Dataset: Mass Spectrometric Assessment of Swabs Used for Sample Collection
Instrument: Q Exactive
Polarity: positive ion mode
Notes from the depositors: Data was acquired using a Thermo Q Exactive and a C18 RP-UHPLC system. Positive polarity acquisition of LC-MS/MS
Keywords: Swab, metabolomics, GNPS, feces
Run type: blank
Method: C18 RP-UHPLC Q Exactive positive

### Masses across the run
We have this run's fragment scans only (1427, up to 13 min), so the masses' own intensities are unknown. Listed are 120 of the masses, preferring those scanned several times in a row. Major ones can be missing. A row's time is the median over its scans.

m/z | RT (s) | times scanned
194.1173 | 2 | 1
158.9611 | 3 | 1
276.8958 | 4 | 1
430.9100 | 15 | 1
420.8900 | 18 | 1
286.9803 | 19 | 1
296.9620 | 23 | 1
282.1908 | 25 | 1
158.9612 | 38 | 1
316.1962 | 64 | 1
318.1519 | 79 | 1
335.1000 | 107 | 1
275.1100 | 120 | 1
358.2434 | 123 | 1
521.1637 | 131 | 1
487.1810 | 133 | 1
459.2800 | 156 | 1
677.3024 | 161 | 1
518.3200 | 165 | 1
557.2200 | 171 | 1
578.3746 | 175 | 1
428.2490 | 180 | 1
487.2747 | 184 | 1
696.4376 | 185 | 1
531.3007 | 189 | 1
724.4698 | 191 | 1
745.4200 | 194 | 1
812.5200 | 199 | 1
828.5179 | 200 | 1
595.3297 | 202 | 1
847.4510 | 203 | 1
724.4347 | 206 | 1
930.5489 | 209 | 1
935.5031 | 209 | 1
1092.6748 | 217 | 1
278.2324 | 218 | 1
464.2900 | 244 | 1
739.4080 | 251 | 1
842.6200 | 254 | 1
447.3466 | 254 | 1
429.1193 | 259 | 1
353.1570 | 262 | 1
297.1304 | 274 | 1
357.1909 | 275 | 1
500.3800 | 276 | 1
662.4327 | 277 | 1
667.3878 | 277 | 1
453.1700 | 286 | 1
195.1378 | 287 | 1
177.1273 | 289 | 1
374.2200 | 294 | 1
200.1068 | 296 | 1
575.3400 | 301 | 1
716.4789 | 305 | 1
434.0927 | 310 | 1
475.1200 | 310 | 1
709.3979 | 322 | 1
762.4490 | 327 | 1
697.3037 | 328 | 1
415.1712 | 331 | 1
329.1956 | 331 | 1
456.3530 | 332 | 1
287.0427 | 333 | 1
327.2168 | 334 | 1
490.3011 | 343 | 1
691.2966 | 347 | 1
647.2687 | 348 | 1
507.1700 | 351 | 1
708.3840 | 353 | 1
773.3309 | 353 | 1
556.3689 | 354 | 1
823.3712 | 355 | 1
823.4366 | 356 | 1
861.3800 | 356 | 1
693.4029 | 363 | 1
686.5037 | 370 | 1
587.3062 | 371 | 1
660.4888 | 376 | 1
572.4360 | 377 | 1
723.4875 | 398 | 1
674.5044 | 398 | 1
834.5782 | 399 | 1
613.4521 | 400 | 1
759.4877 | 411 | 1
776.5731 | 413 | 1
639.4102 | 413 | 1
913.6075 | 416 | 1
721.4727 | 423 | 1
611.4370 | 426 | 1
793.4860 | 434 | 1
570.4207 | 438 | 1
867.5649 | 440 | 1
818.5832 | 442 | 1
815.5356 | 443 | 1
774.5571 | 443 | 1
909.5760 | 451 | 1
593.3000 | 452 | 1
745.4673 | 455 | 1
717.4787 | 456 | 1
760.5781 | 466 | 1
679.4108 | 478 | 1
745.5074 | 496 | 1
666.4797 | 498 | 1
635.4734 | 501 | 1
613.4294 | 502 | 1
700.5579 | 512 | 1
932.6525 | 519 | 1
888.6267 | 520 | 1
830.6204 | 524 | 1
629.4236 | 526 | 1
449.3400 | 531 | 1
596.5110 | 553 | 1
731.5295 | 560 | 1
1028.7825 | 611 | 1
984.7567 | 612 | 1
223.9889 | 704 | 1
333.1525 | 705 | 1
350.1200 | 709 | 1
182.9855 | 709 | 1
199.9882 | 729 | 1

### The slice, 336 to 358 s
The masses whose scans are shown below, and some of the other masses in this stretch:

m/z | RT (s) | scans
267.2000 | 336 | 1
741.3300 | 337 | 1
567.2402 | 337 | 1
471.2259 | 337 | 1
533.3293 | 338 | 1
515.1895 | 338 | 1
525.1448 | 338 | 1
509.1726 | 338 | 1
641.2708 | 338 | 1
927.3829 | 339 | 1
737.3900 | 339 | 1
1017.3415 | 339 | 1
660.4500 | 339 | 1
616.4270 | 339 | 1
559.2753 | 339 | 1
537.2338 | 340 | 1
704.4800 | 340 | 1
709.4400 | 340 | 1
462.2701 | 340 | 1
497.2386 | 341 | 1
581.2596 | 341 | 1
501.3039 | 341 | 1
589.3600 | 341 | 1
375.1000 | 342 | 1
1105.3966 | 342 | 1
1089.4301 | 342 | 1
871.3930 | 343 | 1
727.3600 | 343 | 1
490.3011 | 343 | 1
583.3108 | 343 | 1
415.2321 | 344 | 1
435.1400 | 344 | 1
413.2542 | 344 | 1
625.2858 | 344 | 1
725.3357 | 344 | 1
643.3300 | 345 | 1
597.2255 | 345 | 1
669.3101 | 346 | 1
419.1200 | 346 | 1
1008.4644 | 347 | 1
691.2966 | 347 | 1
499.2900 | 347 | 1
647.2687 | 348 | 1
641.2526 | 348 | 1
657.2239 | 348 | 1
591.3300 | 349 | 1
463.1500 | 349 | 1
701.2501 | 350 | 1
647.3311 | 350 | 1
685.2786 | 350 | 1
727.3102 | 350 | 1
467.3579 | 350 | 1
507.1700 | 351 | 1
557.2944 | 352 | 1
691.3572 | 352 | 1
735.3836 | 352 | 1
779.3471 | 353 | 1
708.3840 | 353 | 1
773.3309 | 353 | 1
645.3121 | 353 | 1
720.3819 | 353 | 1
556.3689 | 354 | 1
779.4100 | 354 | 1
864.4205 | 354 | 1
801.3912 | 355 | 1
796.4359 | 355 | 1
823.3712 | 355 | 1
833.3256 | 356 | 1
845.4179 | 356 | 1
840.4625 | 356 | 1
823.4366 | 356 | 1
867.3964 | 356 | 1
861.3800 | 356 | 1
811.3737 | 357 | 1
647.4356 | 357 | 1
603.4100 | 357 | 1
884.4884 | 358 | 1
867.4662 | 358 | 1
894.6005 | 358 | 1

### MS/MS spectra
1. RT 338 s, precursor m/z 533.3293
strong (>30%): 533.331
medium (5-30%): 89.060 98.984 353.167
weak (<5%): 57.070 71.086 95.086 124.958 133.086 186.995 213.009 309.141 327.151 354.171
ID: Best ion formula, uncertain: C27H49O10+. The call may need more than this one scan.

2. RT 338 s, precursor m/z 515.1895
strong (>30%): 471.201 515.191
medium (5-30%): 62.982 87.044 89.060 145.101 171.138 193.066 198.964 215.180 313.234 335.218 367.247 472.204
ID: Losses from the precursor: CO2 to 471.201. Small ions: 145.101 C11H13+, 89.060 C4H9O2+, 87.044 C4H7O2+.

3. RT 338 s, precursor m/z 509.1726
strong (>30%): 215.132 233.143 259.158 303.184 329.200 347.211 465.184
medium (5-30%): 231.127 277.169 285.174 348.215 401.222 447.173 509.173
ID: Losses from the precursor: CO2 to 465.184.

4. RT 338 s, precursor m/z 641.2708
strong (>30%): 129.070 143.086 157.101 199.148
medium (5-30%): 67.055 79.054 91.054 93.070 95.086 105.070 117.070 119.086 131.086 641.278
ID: Candidate ion formulas, none certain: C31H46O12P+ 0.10. Small ions: 157.101 C12H13+, 143.086 C11H11+, 131.086 C10H11+, 129.070 C10H9+, 119.086 C9H11+, 117.070 C9H9+, 105.070 C8H9+, 95.086 C7H11+, 93.070 C7H9+, 91.054 C7H7+, 79.054 C6H7+, 67.055 C5H7+.

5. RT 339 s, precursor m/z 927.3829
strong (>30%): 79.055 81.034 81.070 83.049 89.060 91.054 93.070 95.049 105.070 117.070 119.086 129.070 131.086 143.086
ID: Small ions: 143.086 C11H11+, 131.086 C10H11+, 129.070 C10H9+, 119.086 C9H11+, 117.070 C9H9+, 105.070 C8H9+, 93.070 C7H9+, 91.054 C7H7+, 89.060 C4H9O2+, 81.070 C6H9+, 79.055 C6H7+.

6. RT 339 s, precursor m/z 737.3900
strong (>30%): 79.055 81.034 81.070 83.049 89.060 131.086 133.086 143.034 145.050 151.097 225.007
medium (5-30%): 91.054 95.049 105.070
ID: Small ions: 131.086 C10H11+, 105.070 C8H9+, 91.054 C7H7+, 89.060 C4H9O2+, 81.070 C6H9+, 79.055 C6H7+.

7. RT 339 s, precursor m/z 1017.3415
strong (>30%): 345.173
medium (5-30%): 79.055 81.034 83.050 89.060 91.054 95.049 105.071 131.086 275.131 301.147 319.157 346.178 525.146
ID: Small ions: 131.086 C10H11+, 105.071 C8H9+, 91.054 C7H7+, 89.060 C4H9O2+, 83.050 C5H7O+, 79.055 C6H7+.

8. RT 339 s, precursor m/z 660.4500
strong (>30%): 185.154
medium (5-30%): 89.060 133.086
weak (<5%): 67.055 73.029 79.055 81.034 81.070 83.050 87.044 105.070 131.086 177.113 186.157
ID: [M+NH4]+ of C31H62O13, probably CCCCCCCCC(=O)OCCOCCOCCOCCOCCOCCOCCOCCOCCOCCOCCO. Confidence 0.71.
Peak assignments: 87.044 C4H7O2+; 89.060 C4H9O2+ from *CCOCCO; 185.154 C11H21O2+ from *CCOC(=O)CCCCCCCC
Possible structures for C31H62O13 [M+NH4]+ (probability): CCCCCCCCC(=O)OCCOCCOCCOCCOCCOCCOCCOCCOCCOCCOCCO (71%); other (29%)

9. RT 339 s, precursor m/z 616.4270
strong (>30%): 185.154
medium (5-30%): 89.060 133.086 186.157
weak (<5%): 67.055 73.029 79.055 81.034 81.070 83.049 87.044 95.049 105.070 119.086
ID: [M+NH4]+ of C29H58O12; best candidate, uncertain: CCCCCCCCC(=O)OCCOCCOCCOCCOCCOCCOCCOCCOCCOCCO. Confidence 0.62.
Peak assignments: 87.044 C4H7O2+; 89.060 C4H9O2+; 185.154 C11H21O2+
Possible structures for C29H58O12 [M+NH4]+ (probability): CCCCCCCCC(=O)OCCOCCOCCOCCOCCOCCOCCOCCOCCOCCO (62%); other (38%)

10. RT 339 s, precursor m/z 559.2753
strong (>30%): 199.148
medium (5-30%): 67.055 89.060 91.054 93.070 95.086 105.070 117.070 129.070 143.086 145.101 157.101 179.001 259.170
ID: Best ion formula, uncertain: C27H43O12+. Confidence 0.70.
Peak assignments: 67.055 C5H7+; 89.060 C4H9O2+; 91.054 C7H7+; 93.070 C7H9+; 95.086 C7H11+; 105.070 C8H9+; 117.070 C9H9+; 129.070 C10H9+; 143.086 C11H11+; 145.101 C11H13+; 157.101 C12H13+; 199.148 C15H19+; 259.170 C17H23O2+

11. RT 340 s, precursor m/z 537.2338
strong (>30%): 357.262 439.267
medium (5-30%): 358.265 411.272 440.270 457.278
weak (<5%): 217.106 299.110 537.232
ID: Best ion formula, uncertain: C22H42NaO11S+. Confidence 0.61.
Peak assignments: 411.272 C21H40NaO6+; 439.267 C22H40NaO7+ loss of H2O4S; 457.278 C22H42NaO8+ loss of SO3; 537.232 C22H42NaO11S+ (precursor)
Possible structures for C22H42O11S [M+Na]+ (probability): CCCCCCCCCCOCCOCCOCCOCCOC(=O)C(CC(=O)O)S(=O)(=O)O (in silico) (6%); O=C(CC(C(=O)O)S(=O)(=O)O)OCCCCCCCCCCCCOCCOCCOCCO (4%); other (90%)

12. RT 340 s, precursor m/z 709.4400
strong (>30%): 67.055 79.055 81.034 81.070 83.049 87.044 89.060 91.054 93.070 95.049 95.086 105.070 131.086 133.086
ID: Small ions: 131.086 C10H11+, 105.070 C8H9+, 95.086 C7H11+, 93.070 C7H9+, 91.054 C7H7+, 89.060 C4H9O2+, 87.044 C4H7O2+, 81.070 C6H9+, 79.055 C6H7+, 67.055 C5H7+.

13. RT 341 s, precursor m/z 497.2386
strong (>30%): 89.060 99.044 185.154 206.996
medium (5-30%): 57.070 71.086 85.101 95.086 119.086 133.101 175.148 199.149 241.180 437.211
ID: Best ion formula, uncertain: C23H38NaO10+. Another ion of the same compound would help confirm this. Confidence 0.67.
Peak assignments: 57.070 C4H9+; 71.086 C5H11+; 85.101 C6H13+; 89.060 C4H9O2+; 95.086 C7H11+; 99.044 C5H7O2+; 119.086 C9H11+; 175.148 C13H19+; 185.154 C11H21O2+; 199.149 C15H19+; 241.180 C14H25O3+

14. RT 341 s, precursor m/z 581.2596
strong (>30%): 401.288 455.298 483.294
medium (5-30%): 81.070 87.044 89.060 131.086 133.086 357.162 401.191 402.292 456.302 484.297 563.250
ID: Likely formula C24H46O12S ([M+Na]+, ion C24H46NaO12S+). Confidence 0.79.
Peak assignments: 81.070 C6H9+; 87.044 C4H7O2+; 89.060 C4H9O2+; 131.086 C10H11+; 455.298 C23H44NaO7+; 483.294 C24H44NaO8+ loss of H2O4S; 563.250 C24H44NaO11S+ loss of H2O

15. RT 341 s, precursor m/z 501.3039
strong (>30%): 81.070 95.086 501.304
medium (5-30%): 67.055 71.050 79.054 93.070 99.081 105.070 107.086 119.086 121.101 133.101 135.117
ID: Candidate ion formulas, none certain: C26H45O9+ 0.32. Small ions: 135.117 C10H15+, 121.101 C9H13+, 119.086 C9H11+, 107.086 C8H11+, 105.070 C8H9+, 95.086 C7H11+, 93.070 C7H9+, 81.070 C6H9+, 79.054 C6H7+, 71.050 C4H7O+, 67.055 C5H7+.

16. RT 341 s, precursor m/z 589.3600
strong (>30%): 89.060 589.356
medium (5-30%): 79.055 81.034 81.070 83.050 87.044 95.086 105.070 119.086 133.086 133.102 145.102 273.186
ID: Candidate ion formulas, none certain: C30H53O11+ 0.21. Small ions: 145.102 C11H13+, 119.086 C9H11+, 105.070 C8H9+, 95.086 C7H11+, 89.060 C4H9O2+, 87.044 C4H7O2+, 83.050 C5H7O+, 81.070 C6H9+, 79.055 C6H7+.

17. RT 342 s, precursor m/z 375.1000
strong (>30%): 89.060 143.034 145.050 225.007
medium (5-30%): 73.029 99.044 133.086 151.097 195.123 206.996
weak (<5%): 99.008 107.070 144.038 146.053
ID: Small ions: 89.060 C4H9O2+, 73.029 C3H5O2+.

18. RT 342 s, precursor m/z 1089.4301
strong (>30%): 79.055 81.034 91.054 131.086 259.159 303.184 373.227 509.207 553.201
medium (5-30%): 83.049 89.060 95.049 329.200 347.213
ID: Small ions: 131.086 C10H11+, 91.054 C7H7+, 89.060 C4H9O2+, 79.055 C6H7+.

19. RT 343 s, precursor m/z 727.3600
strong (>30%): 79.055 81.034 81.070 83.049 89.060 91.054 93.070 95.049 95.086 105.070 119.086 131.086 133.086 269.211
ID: Candidate ion formulas, none certain: C40H56O10P+ 0.13; C29H59O20+ 0.10. Small ions: 131.086 C10H11+, 119.086 C9H11+, 105.070 C8H9+, 95.086 C7H11+, 93.070 C7H9+, 91.054 C7H7+, 89.060 C4H9O2+, 81.070 C6H9+, 79.055 C6H7+.

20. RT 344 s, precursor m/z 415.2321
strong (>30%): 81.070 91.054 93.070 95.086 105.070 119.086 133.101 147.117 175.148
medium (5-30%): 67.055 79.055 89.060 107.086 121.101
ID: Likely formula C21H34O8 ([M+H]+, ion C21H35O8+). Confidence 0.86.
Peak assignments: 67.055 C5H7+; 79.055 C6H7+; 81.070 C6H9+; 89.060 C4H9O2+; 91.054 C7H7+; 93.070 C7H9+; 95.086 C7H11+; 105.070 C8H9+; 107.086 C8H11+; 119.086 C9H11+; 121.101 C9H13+; 147.117 C11H15+; 175.148 C13H19+
Possible structures for C21H34O8 [M+H]+ (probability): CC(=O)OC(C)C=CC1=C(C)CC(OC2OC(CO)C(O)C(O)C2O)CC1(C)C (in silico) (11%); other (89%)

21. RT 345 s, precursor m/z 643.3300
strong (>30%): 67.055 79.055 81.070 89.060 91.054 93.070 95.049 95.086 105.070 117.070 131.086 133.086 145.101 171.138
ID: Likely formula C32H50O13 ([M+H]+, ion C32H51O13+). Confidence 0.82.
Peak assignments: 67.055 C5H7+; 79.055 C6H7+; 81.070 C6H9+; 89.060 C4H9O2+; 91.054 C7H7+; 93.070 C7H9+; 95.049 C6H7O+; 95.086 C7H11+; 105.070 C8H9+; 117.070 C9H9+; 131.086 C10H11+; 145.101 C11H13+; 171.138 C10H19O2+

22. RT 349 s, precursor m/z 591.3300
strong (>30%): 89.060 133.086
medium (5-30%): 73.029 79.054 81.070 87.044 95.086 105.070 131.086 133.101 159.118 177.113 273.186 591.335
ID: Small ions: 159.118 C12H15+, 131.086 C10H11+, 105.070 C8H9+, 95.086 C7H11+, 89.060 C4H9O2+, 87.044 C4H7O2+, 81.070 C6H9+, 79.054 C6H7+, 73.029 C3H5O2+.

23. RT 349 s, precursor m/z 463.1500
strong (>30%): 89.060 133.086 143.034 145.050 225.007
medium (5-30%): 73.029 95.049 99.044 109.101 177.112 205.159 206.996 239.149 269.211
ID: Tentatively O=C(O)CC(C(=O)OCCOCCOCCOCCOCCOCCO)S(=O)(=O)O or a related isomer (C16H30O13S, [M+H]+). Confidence 0.52.
Peak assignments: 73.029 C3H5O2+; 89.060 C4H9O2+; 95.049 C6H7O+; 99.044 C5H7O2+; 109.101 C8H13+; 143.034 C6H7O4+; 145.050 C6H9O4+; 205.159 C14H21O+; 206.996 C6H7O6S+; 225.007 C6H9O7S+; 239.149 C10H23O6+
Possible structures for C16H30O13S [M+H]+ (probability): O=C(O)CC(C(=O)OCCOCCOCCOCCOCCOCCO)S(=O)(=O)O (32%); O=C(CC(C(=O)O)S(=O)(=O)O)OCCOCCOCCOCCOCCOCCO (in silico) (3%); other (65%)

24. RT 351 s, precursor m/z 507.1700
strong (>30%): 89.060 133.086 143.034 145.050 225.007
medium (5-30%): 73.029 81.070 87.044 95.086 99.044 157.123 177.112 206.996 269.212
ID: Likely formula C18H34O14S ([M+H]+, ion C18H35O14S+). Confidence 0.70.
Peak assignments: 73.029 C3H5O2+; 81.070 C6H9+; 87.044 C4H7O2+; 89.060 C4H9O2+; 95.086 C7H11+; 99.044 C5H7O2+; 143.034 C6H7O4+; 145.050 C6H9O4+; 157.123 C9H17O2+; 206.996 C6H7O6S+; 225.007 C6H9O7S+; 269.212 C16H29O3+
Possible structures for C18H34O14S [M+H]+ (probability): O=C(O)CC(C(=O)OCCOCCOCCOCCOCCOCCOCCO)S(=O)(=O)O (in silico) (9%); O=C(CC(C(=O)O)S(=O)(=O)O)OCCOCCOCCOCCOCCOCCOCCO (in silico) (5%); other (86%)

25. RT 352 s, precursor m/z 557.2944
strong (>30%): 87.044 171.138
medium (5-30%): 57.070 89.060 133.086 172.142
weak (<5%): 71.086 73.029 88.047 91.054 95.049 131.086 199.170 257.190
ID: Candidate ion formulas, none certain: C28H45O11+ 0.15. Small ions: 89.060 C4H9O2+, 87.044 C4H7O2+, 57.070 C4H9+.

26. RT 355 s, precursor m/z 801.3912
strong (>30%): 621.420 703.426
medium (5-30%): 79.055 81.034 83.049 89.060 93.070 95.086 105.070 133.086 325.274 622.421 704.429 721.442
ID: Small ions: 105.070 C8H9+, 95.086 C7H11+, 93.070 C7H9+, 89.060 C4H9O2+, 79.055 C6H7+.

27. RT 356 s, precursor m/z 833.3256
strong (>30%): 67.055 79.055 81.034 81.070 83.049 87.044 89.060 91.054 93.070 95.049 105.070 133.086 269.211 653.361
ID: Small ions: 105.070 C8H9+, 93.070 C7H9+, 91.054 C7H7+, 89.060 C4H9O2+, 87.044 C4H7O2+, 81.070 C6H9+, 79.055 C6H7+, 67.055 C5H7+.

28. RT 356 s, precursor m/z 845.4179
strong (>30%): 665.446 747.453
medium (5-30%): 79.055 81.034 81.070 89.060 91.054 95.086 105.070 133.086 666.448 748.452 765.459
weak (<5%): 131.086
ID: Small ions: 105.070 C8H9+, 95.086 C7H11+, 91.054 C7H7+, 89.060 C4H9O2+, 81.070 C6H9+, 79.055 C6H7+.

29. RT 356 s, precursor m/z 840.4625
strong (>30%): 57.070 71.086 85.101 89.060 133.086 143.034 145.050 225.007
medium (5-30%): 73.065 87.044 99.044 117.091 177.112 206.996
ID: Best ion formula, uncertain: C36H74NO18S+. Confidence 0.68.
Peak assignments: 57.070 C4H9+; 71.086 C5H11+; 73.065 C4H9O+; 85.101 C6H13+; 87.044 C4H7O2+; 89.060 C4H9O2+; 99.044 C5H7O2+; 117.091 C6H13O2+; 143.034 C6H7O4+; 145.050 C6H9O4+; 206.996 C6H7O6S+; 225.007 C6H9O7S+

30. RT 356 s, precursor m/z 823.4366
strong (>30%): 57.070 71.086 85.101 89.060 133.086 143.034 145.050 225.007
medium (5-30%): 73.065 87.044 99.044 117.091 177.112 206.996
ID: Small ions: 89.060 C4H9O2+, 87.044 C4H7O2+, 85.101 C6H13+, 71.086 C5H11+, 57.070 C4H9+.

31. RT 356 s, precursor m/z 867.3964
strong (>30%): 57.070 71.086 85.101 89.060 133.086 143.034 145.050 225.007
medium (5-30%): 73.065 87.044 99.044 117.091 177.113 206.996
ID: Small ions: 89.060 C4H9O2+, 87.044 C4H7O2+, 85.101 C6H13+, 71.086 C5H11+, 57.070 C4H9+.

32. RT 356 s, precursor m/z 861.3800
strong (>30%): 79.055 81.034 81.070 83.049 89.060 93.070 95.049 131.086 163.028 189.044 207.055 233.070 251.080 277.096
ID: Small ions: 131.086 C10H11+, 93.070 C7H9+, 89.060 C4H9O2+, 81.070 C6H9+, 79.055 C6H7+.

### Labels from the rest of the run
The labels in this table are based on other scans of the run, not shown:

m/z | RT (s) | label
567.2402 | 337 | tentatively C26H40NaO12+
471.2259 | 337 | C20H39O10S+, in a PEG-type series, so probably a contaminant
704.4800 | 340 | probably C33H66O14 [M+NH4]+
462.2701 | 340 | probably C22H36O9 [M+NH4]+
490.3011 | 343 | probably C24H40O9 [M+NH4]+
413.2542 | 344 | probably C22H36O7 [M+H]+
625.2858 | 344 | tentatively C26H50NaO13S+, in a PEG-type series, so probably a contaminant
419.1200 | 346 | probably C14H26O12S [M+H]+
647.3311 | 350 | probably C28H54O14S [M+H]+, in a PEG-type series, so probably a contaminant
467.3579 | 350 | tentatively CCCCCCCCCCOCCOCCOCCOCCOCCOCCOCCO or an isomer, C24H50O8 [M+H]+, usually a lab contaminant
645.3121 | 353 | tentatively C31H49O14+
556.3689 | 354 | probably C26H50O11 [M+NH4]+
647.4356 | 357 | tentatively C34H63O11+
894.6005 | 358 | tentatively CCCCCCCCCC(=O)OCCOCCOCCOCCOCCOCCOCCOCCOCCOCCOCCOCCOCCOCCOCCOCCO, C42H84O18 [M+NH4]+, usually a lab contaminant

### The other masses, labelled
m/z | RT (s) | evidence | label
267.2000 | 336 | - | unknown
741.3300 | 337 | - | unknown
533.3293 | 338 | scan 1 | tentatively C27H49O10+
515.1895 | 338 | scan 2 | unknown
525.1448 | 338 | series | likely a PEG-type polymer or detergent, one of a series with steps of C2H4O
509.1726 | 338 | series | likely a PEG-type polymer or detergent, one of a series with steps of C2H4O
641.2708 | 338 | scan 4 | unknown
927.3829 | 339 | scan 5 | unknown
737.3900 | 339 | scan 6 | unknown
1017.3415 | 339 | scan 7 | unknown
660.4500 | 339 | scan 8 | likely CCCCCCCCC(=O)OCCOCCOCCOCCOCCOCCOCCOCCOCCOCCOCCO, C31H62O13 [M+NH4]+, usually a lab contaminant
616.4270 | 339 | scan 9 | tentatively CCCCCCCCC(=O)OCCOCCOCCOCCOCCOCCOCCOCCOCCOCCO, C29H58O12 [M+NH4]+, usually a lab contaminant
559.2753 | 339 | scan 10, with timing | tentatively C27H43O12+, though it may just be [M+H]+ of the molecule that gives 581.2596 (C24H46O12S)
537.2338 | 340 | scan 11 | tentatively C22H42NaO11S+, in a PEG-type series, so probably a contaminant
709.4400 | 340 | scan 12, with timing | probably [M+Na]+ of the molecule that gives 704.4800 (C33H66O14)
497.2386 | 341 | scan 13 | tentatively C23H38NaO10+
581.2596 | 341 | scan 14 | probably C24H46O12S [M+Na]+, in a PEG-type series, so probably a contaminant
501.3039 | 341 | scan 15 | unknown
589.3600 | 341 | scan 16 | unknown
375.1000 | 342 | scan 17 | unknown
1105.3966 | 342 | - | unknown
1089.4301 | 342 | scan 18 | unknown
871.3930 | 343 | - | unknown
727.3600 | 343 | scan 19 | unknown
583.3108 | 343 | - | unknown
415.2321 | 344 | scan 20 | probably C21H34O8 [M+H]+
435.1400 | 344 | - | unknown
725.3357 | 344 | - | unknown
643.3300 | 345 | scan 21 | probably C32H50O13 [M+H]+
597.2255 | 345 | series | likely a PEG-type polymer or detergent, one of a series with steps of C2H4O
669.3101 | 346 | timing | probably [M+Na]+ of the molecule that gives 647.3311 (C28H54O14S), in a PEG-type series, so probably a contaminant
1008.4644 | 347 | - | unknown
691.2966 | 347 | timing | probably [M+2Na-H]+ of the molecule that gives 647.3311 (C28H54O14S), in a PEG-type series, so probably a contaminant
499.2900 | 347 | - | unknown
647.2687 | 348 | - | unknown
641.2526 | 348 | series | likely a PEG-type polymer or detergent, one of a series with steps of C2H4O
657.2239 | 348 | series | likely a PEG-type polymer or detergent, one of a series with steps of C2H4O
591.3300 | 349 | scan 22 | unknown
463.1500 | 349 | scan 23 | tentatively O=C(O)CC(C(=O)OCCOCCOCCOCCOCCOCCO)S(=O)(=O)O or an isomer, C16H30O13S [M+H]+, usually a lab contaminant
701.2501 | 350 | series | likely a PEG-type polymer or detergent, one of a series with steps of C2H4O
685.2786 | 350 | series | likely a PEG-type polymer or detergent, one of a series with steps of C2H4O
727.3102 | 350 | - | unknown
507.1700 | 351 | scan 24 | probably C18H34O14S [M+H]+
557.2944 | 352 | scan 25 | unknown
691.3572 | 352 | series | likely a PEG-type polymer or detergent, one of a series with steps of C2H4O
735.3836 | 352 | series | likely a PEG-type polymer or detergent, one of a series with steps of C2H4O
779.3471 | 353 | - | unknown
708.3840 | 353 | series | likely a PEG-type polymer or detergent, one of a series with steps of C2H4O
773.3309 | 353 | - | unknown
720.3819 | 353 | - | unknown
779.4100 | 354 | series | likely a PEG-type polymer or detergent, one of a series with steps of C2H4O
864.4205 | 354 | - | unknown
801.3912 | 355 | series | likely a PEG-type polymer or detergent, one of a series with steps of C2H4O
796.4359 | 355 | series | likely a PEG-type polymer or detergent, one of a series with steps of C2H4O
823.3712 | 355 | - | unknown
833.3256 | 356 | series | likely a PEG-type polymer or detergent, one of a series with steps of C2H4O
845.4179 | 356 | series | likely a PEG-type polymer or detergent, one of a series with steps of C2H4O
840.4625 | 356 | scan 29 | tentatively C36H74NO18S+, in a PEG-type series, so probably a contaminant
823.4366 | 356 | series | likely a PEG-type polymer or detergent, one of a series with steps of C2H4O
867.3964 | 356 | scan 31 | unknown
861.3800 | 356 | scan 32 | unknown
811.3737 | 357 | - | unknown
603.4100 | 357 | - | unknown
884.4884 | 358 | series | likely a PEG-type polymer or detergent, one of a series with steps of C2H4O
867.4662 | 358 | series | likely a PEG-type polymer or detergent, one of a series with steps of C2H4O

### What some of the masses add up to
- At 340 s, 2 masses probably come from one molecule, C33H66O14: 704.4800 [M+NH4]+ and 709.4400 [M+Na]+.
- At 350 s, 3 masses probably come from one molecule, C28H54O14S, in a PEG-type series, so probably a contaminant: 647.3311 [M+H]+, 669.3101 [M+Na]+ and 691.2966 [M+2Na-H]+.